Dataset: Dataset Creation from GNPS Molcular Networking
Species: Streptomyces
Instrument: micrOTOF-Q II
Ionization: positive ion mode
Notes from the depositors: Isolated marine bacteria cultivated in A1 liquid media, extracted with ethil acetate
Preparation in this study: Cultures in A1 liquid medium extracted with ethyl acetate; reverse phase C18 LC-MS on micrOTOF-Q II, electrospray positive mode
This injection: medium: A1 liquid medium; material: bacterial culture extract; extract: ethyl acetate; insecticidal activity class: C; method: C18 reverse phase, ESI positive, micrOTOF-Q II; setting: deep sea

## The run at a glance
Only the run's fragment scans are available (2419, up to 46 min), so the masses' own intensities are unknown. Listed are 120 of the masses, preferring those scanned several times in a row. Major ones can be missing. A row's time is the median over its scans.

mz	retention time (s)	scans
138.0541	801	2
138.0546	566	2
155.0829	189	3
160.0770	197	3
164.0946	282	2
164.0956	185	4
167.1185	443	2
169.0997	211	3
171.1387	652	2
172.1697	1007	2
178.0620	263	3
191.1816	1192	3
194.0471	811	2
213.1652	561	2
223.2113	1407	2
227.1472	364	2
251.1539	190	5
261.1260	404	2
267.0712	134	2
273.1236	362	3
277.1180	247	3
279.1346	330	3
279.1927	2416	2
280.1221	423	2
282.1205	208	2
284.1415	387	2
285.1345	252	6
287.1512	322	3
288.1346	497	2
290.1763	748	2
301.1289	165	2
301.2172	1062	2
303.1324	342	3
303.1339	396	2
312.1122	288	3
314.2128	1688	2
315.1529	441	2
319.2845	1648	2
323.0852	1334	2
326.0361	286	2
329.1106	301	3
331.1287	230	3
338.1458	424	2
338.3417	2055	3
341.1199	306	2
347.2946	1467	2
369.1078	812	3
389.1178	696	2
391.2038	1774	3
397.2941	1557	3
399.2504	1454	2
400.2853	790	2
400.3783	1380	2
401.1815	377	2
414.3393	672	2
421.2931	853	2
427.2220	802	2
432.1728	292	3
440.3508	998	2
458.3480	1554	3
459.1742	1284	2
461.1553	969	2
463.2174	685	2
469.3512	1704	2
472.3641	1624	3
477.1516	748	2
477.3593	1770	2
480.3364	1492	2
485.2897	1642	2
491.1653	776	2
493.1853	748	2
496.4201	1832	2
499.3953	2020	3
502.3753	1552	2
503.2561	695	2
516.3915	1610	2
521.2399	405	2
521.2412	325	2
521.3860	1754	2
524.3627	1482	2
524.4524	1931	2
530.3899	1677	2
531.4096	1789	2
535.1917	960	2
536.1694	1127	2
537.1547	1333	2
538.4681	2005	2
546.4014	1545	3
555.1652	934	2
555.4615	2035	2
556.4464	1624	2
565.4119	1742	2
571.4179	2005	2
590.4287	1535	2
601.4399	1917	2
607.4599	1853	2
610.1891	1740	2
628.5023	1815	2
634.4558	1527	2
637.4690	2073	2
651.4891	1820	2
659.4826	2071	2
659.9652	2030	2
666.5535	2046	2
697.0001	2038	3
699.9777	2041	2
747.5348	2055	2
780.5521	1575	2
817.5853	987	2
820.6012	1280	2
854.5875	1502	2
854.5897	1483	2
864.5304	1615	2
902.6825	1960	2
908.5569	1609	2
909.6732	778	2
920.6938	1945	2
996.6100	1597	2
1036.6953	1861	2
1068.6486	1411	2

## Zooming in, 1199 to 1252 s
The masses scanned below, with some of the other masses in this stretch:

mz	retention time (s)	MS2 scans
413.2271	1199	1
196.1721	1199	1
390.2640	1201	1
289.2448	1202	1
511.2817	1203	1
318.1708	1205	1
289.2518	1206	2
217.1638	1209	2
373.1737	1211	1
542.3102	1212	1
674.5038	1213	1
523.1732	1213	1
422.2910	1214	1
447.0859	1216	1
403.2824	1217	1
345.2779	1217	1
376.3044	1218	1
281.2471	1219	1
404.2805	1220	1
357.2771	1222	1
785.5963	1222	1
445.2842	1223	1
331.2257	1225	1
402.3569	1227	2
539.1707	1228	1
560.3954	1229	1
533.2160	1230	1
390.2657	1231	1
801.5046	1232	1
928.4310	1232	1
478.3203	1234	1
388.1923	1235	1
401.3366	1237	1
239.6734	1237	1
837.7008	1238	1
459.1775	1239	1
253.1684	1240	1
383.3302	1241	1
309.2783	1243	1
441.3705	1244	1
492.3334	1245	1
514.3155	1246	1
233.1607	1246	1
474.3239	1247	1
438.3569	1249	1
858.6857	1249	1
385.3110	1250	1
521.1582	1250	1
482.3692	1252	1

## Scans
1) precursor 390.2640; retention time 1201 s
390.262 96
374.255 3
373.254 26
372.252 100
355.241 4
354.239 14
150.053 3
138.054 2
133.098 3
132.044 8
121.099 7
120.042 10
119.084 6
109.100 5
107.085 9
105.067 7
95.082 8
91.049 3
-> Neutral losses: H2O to 372.252, 2 H2O to 354.239.

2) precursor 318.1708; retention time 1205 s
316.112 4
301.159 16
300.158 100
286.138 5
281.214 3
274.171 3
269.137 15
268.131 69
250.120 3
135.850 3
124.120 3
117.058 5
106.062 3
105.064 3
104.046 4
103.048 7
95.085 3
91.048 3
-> Ion formula C18H24NO4+; adduct and structure open. Estimated probability 0.95.
Peak assignments:
300.158 = C18H22NO3+ (H2O lost)
268.131 = C17H18NO2+

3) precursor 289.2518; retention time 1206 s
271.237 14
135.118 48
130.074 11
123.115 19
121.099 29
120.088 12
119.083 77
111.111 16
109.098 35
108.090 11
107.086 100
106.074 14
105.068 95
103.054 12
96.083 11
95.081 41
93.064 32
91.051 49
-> Ion formula C20H33O+; adduct and structure open. Much of the strong signal is not assigned to this ion.

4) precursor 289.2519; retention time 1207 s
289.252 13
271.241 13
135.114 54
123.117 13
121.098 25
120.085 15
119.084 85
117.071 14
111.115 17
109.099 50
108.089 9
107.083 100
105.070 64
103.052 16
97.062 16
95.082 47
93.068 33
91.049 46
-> Ion formula C20H33O+; adduct and structure open. Estimated probability 0.99.
Peak assignments:
289.252 = C20H33O+ (precursor)
271.241 = C20H31+ (H2O lost)
123.117 = C9H15+
119.084 = C9H11+
117.071 = C9H9+
111.115 = C8H15+
109.099 = C8H13+
107.083 = C8H11+
105.070 = C8H9+
103.052 = C8H7+
93.068 = C7H9+

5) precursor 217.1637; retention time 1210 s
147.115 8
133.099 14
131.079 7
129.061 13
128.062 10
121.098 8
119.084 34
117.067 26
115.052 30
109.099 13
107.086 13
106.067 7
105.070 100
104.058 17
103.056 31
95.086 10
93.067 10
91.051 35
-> Unknown.

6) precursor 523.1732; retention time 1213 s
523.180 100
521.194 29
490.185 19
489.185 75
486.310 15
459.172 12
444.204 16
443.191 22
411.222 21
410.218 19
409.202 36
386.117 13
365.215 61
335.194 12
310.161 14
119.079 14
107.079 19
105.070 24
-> Neutral losses: H2S to 489.185. Small ions: 119.079 C4H11N2O2+, 107.079 C3H11N2O2+.

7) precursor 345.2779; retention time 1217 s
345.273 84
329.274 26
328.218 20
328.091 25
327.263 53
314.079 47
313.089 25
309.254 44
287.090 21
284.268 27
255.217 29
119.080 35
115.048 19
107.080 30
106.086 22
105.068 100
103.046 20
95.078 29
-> Ion formula probably C23H37O2+. Much of the strong signal is not assigned to this ion.

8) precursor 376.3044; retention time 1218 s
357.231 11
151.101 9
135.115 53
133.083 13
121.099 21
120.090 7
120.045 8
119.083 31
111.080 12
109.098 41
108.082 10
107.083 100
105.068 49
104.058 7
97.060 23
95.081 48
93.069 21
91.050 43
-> Small ions: 108.082 C7H10N+. Formula candidates: C20H42NO5+ 0.33.

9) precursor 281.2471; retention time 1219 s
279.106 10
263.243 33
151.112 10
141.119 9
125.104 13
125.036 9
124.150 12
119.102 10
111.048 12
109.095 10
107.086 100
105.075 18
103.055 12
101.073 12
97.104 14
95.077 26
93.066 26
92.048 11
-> Likely formula C18H32O2 ([M+H]+, ion C18H33O2+). Much of the strong signal is not assigned to this ion.

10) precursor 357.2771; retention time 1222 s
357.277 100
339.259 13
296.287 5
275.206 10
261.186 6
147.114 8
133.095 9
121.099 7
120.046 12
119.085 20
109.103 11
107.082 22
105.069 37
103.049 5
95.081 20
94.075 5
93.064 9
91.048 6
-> Formula candidates: C19H37N2O4+ 0.64. Top candidate: [M+H]+ of C19H36N2O4. If C19H37N2O4+: fragment formulas: 339.259 C19H35N2O3+, 261.186 C17H25O2+, 133.095 C5H13N2O2+, 121.099 C9H13+, 120.046 C7H6NO+, 119.085 C9H11+, 107.082 C3H11N2O2+, 105.069 C8H9+, 103.049 C3H7N2O2+, 93.064 C2H9N2O2+, 91.048 C2H7N2O2+.

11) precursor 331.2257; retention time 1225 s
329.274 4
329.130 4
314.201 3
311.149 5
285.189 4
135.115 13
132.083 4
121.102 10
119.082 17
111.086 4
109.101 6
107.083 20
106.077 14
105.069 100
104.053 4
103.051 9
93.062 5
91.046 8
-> Small ions: 121.102 C9H13+. Formula candidates: C19H32NaO3+ 0.09.

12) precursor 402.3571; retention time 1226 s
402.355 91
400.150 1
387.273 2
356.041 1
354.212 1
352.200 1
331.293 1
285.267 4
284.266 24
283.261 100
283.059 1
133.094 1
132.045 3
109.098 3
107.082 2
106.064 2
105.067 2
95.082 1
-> Tentatively 2-hexadecanoyloxyethyl-bis(2-hydroxyethyl)-methylazanium, CCCCCCCCCCCCCCCC(=O)OCC[N+](C)(CCO)CCO or a related isomer (C23H48NO4, [M]+). Estimated probability 0.69.
Peak assignments:
402.355 = C23H48NO4+ (precursor)
283.261 = C18H35O2+

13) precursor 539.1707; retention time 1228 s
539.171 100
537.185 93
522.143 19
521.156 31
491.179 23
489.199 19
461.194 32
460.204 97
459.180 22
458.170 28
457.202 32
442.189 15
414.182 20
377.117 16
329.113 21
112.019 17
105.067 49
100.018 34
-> Neutral losses: NH3 to 522.143, H2O to 521.156, C6H10O5 to 377.117.

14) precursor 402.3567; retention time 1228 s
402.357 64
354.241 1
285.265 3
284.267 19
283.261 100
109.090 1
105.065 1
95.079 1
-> [M]+ of C23H48NO4; probably 2-hexadecanoyloxyethyl-bis(2-hydroxyethyl)-methylazanium, CCCCCCCCCCCCCCCC(=O)OCC[N+](C)(CCO)CCO or a near isomer. Estimated probability 0.70.
Peak assignments:
402.357 = C23H48NO4+ (precursor)
283.261 = C18H35O2+

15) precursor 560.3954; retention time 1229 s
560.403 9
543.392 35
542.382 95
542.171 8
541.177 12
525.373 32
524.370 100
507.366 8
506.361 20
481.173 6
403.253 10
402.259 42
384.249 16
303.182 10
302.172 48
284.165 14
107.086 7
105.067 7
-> Ion formula probably C33H54NO6+. Estimated probability 0.88.
Peak assignments:
542.382 = C33H52NO5+ (H2O lost)
524.370 = C33H50NO4+ (2 H2O lost)
506.361 = C33H48NO3+ (3 H2O lost)
402.259 = C24H36NO4+
302.172 = C18H24NO3+
284.165 = C18H22NO2+
107.086 = C8H11+

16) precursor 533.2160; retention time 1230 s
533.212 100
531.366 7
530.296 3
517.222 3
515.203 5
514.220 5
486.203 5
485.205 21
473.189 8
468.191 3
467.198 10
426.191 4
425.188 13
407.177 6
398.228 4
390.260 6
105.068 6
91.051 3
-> Neutral losses: H2O to 515.203, C2H4O2 to 473.189.

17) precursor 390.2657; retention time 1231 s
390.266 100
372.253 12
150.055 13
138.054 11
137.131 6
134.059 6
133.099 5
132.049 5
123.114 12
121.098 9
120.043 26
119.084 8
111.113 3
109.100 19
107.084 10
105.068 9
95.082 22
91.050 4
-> Ion formula probably C23H36NO4+. Estimated probability 0.82.
Peak assignments:
390.266 = C23H36NO4+ (precursor)
372.253 = C23H34NO3+ (H2O lost)
150.055 = C8H8NO2+
138.054 = C7H8NO2+
137.131 = C10H17+
134.059 = C8H8NO+
120.043 = C7H6NO+
119.084 = C9H11+
109.100 = C8H13+
107.084 = C8H11+
105.068 = C8H9+

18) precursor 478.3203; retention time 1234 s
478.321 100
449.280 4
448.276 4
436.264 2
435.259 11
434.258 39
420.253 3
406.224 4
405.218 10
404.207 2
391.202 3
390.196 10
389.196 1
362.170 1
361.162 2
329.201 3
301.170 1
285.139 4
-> Tentatively CCN=C1C=CC(=C(c2ccc(N(CC)CC)cc2)c2ccc(N(CC)CC)cc2)c2ccccc21 (C33H39N3, [M+H]+). Estimated probability 0.57. Likely class: Benzene and substituted derivatives.
Peak assignments:
478.321 = C33H40N3+ (precursor)
448.276 = C31H34N3+ (C2H6 lost)
434.258 = C30H32N3+ (C3H8 lost)
329.201 = C23H25N2+
285.139 = C20H17N2+
Ranked candidates:
0.57 CCN=C1C=CC(=C(c2ccc(N(CC)CC)cc2)c2ccc(N(CC)CC)cc2)c2ccccc21 as [M+H]+
0.05 cascade blue, CCNc1cc(C(=C2C=CC(=[N+](CC)CC)C=C2)c2ccc(N(CC)CC)cc2)cc2ccccc12 as [M]+
0.05 CCN=C1C=C(c2ccc(N(CC)CC)cc2)C(=Cc2ccc(N(CC)CC)cc2)c2ccccc21 as [M+H]+
0.33 not listed

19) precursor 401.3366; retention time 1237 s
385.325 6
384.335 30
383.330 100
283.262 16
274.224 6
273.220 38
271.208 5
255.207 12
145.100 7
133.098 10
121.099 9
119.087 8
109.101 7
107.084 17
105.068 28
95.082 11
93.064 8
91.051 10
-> Formula candidates: C25H46NaO2+ 0.12.

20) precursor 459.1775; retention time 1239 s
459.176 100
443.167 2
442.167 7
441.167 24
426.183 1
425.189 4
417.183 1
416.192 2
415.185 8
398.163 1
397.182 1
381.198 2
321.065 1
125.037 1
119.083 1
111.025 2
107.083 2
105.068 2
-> Neutral losses: H2O to 441.167, H2S to 425.189, CO2 to 415.185.

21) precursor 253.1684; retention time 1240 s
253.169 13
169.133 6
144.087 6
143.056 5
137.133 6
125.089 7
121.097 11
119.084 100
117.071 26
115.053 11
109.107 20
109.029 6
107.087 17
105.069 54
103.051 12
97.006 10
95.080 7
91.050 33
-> Small ions: 137.133 C10H17+, 107.087 C8H11+.

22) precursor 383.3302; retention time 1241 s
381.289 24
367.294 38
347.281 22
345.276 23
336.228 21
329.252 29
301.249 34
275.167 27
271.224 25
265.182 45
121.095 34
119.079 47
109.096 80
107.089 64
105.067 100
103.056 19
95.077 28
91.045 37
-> Small ions: 121.095 C4H13N2O2+, 119.079 C4H11N2O2+.

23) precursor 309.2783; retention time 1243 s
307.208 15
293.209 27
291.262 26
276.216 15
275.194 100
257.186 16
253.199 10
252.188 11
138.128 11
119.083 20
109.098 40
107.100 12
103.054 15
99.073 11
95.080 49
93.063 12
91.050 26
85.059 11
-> Not annotated.

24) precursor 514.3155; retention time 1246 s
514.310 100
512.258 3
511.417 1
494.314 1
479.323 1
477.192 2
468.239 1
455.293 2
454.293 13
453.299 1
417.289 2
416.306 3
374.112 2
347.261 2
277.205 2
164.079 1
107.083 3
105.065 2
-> Likely formula C28H45NO6 ([M+Na]+, ion C28H45NNaO6+). Estimated probability 0.92. Likely class: Steroids and steroid derivatives. This ion alone may not settle the call.
Peak assignments:
514.310 = C28H45NNaO6+ (precursor)
453.299 = C27H42NaO4+ (CH3NO2 lost)

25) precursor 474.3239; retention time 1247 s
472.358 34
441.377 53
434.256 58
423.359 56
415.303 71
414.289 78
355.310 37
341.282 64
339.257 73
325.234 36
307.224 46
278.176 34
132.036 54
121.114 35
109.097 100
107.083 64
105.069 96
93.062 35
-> Ion formula probably C28H44NO5+. This ion alone may not settle the call. Much of the strong signal is not assigned to this ion.

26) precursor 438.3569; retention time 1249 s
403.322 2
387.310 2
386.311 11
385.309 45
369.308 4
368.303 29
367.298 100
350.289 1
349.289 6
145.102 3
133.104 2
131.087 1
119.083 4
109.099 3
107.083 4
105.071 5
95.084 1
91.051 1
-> Ion formula C26H48NO4+; adduct and structure open. Estimated probability 0.98.
Peak assignments:
385.309 = C26H41O2+ (2 H2O + NH3 lost)
367.298 = C26H39O+
349.289 = C26H37+
105.071 = C8H9+

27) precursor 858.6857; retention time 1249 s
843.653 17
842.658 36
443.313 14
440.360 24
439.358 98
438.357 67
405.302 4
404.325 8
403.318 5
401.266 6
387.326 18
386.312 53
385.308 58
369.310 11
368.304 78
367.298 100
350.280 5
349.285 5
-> Likely formula C26H44O4 ([2M+NH4]+, ion C52H92NO8+). Estimated probability 0.80. Likely class: Steroids and steroid derivatives. This ion alone may not settle the call.
Peak assignments:
443.313 = C28H43O4+
439.358 = C30H47O2+
438.357 = C26H48NO4+
403.318 = C26H43O3+
401.266 = C25H37O4+
387.326 = C26H43O2+
385.308 = C26H41O2+
367.298 = C26H39O+
349.285 = C26H37+

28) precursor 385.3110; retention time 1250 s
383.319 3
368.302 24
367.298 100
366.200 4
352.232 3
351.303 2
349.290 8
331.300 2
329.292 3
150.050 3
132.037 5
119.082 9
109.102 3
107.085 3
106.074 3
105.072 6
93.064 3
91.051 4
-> Appears at about the same time as scan 27, and the two masses fit one molecule, C26H44O4, as [2M+NH4]+ there and [M+H-2H2O]+ here. So this ion is probably C26H41O2+.
Peak assignments:
367.298 = C26H39O+ (H2O lost)
349.290 = C26H37+ (2 H2O lost)

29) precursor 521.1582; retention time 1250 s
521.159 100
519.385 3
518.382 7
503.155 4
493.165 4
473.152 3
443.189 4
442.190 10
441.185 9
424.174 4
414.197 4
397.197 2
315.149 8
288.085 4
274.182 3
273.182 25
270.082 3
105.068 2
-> Neutral losses: CO to 493.165, CH4S to 473.152, HPO3 to 441.185.

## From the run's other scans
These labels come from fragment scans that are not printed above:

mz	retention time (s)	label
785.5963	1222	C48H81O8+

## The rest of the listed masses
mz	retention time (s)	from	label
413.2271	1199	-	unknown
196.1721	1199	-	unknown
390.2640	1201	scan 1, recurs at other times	unknown (perhaps background, or a peak's tail)
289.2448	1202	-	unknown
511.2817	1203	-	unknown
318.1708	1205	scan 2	C18H24NO4+
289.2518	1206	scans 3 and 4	probably C20H33O+ (the spectrum may be mixed)
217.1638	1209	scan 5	unknown
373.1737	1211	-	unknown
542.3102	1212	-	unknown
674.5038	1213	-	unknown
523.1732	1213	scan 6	unknown
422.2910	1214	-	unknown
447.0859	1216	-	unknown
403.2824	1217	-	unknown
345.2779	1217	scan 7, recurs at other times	tentatively C23H37O2+ (the spectrum may be mixed) (perhaps background, or a peak's tail)
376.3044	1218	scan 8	unknown
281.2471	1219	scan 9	probably C18H32O2 [M+H]+ (the spectrum may be mixed)
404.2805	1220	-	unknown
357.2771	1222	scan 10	unknown
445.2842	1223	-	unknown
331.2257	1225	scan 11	unknown
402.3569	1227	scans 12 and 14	likely 2-hexadecanoyloxyethyl-bis(2-hydroxyethyl)-methylazanium or an isomer, C23H48NO4 [M]+, usually a lab contaminant
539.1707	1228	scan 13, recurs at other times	unknown (perhaps background, or a peak's tail)
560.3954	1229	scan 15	tentatively C33H54NO6+
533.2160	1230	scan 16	unknown
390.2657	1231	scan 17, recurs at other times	tentatively C23H36NO4+ (perhaps background, or a peak's tail)
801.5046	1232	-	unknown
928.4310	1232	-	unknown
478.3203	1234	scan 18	tentatively CCN=C1C=CC(=C(c2ccc(N(CC)CC)cc2)c2ccc(N(CC)CC)cc2)c2ccccc21, C33H39N3 [M+H]+, usually a lab contaminant
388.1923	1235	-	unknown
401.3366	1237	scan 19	unknown
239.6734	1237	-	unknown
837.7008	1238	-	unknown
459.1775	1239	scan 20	unknown
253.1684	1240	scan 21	unknown
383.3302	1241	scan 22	unknown
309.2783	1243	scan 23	unknown
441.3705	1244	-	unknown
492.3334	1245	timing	probably [M+H]+ of the molecule that gives 514.3155 (C28H45NO6)
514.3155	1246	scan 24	probably C28H45NO6 [M+Na]+
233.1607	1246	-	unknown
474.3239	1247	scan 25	tentatively C28H44NO5+ (the spectrum may be mixed)
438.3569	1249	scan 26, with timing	probably [M+NH4]+ of the molecule that gives 858.6857 (C26H44O4)
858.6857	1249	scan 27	probably C26H44O4 [2M+NH4]+
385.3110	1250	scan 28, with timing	probably [M+H-2H2O]+ of the molecule that gives 858.6857 (C26H44O4)
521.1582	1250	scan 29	unknown
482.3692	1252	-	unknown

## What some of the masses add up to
- At 1246 s, 2 masses probably come from one molecule, C28H45NO6: 514.3155 [M+Na]+ and 492.3334 [M+H]+.
- At 1249 s, 3 masses probably come from one molecule, C26H44O4: 858.6857 [2M+NH4]+, 438.3569 [M+NH4]+ and 385.3110 [M+H-2H2O]+.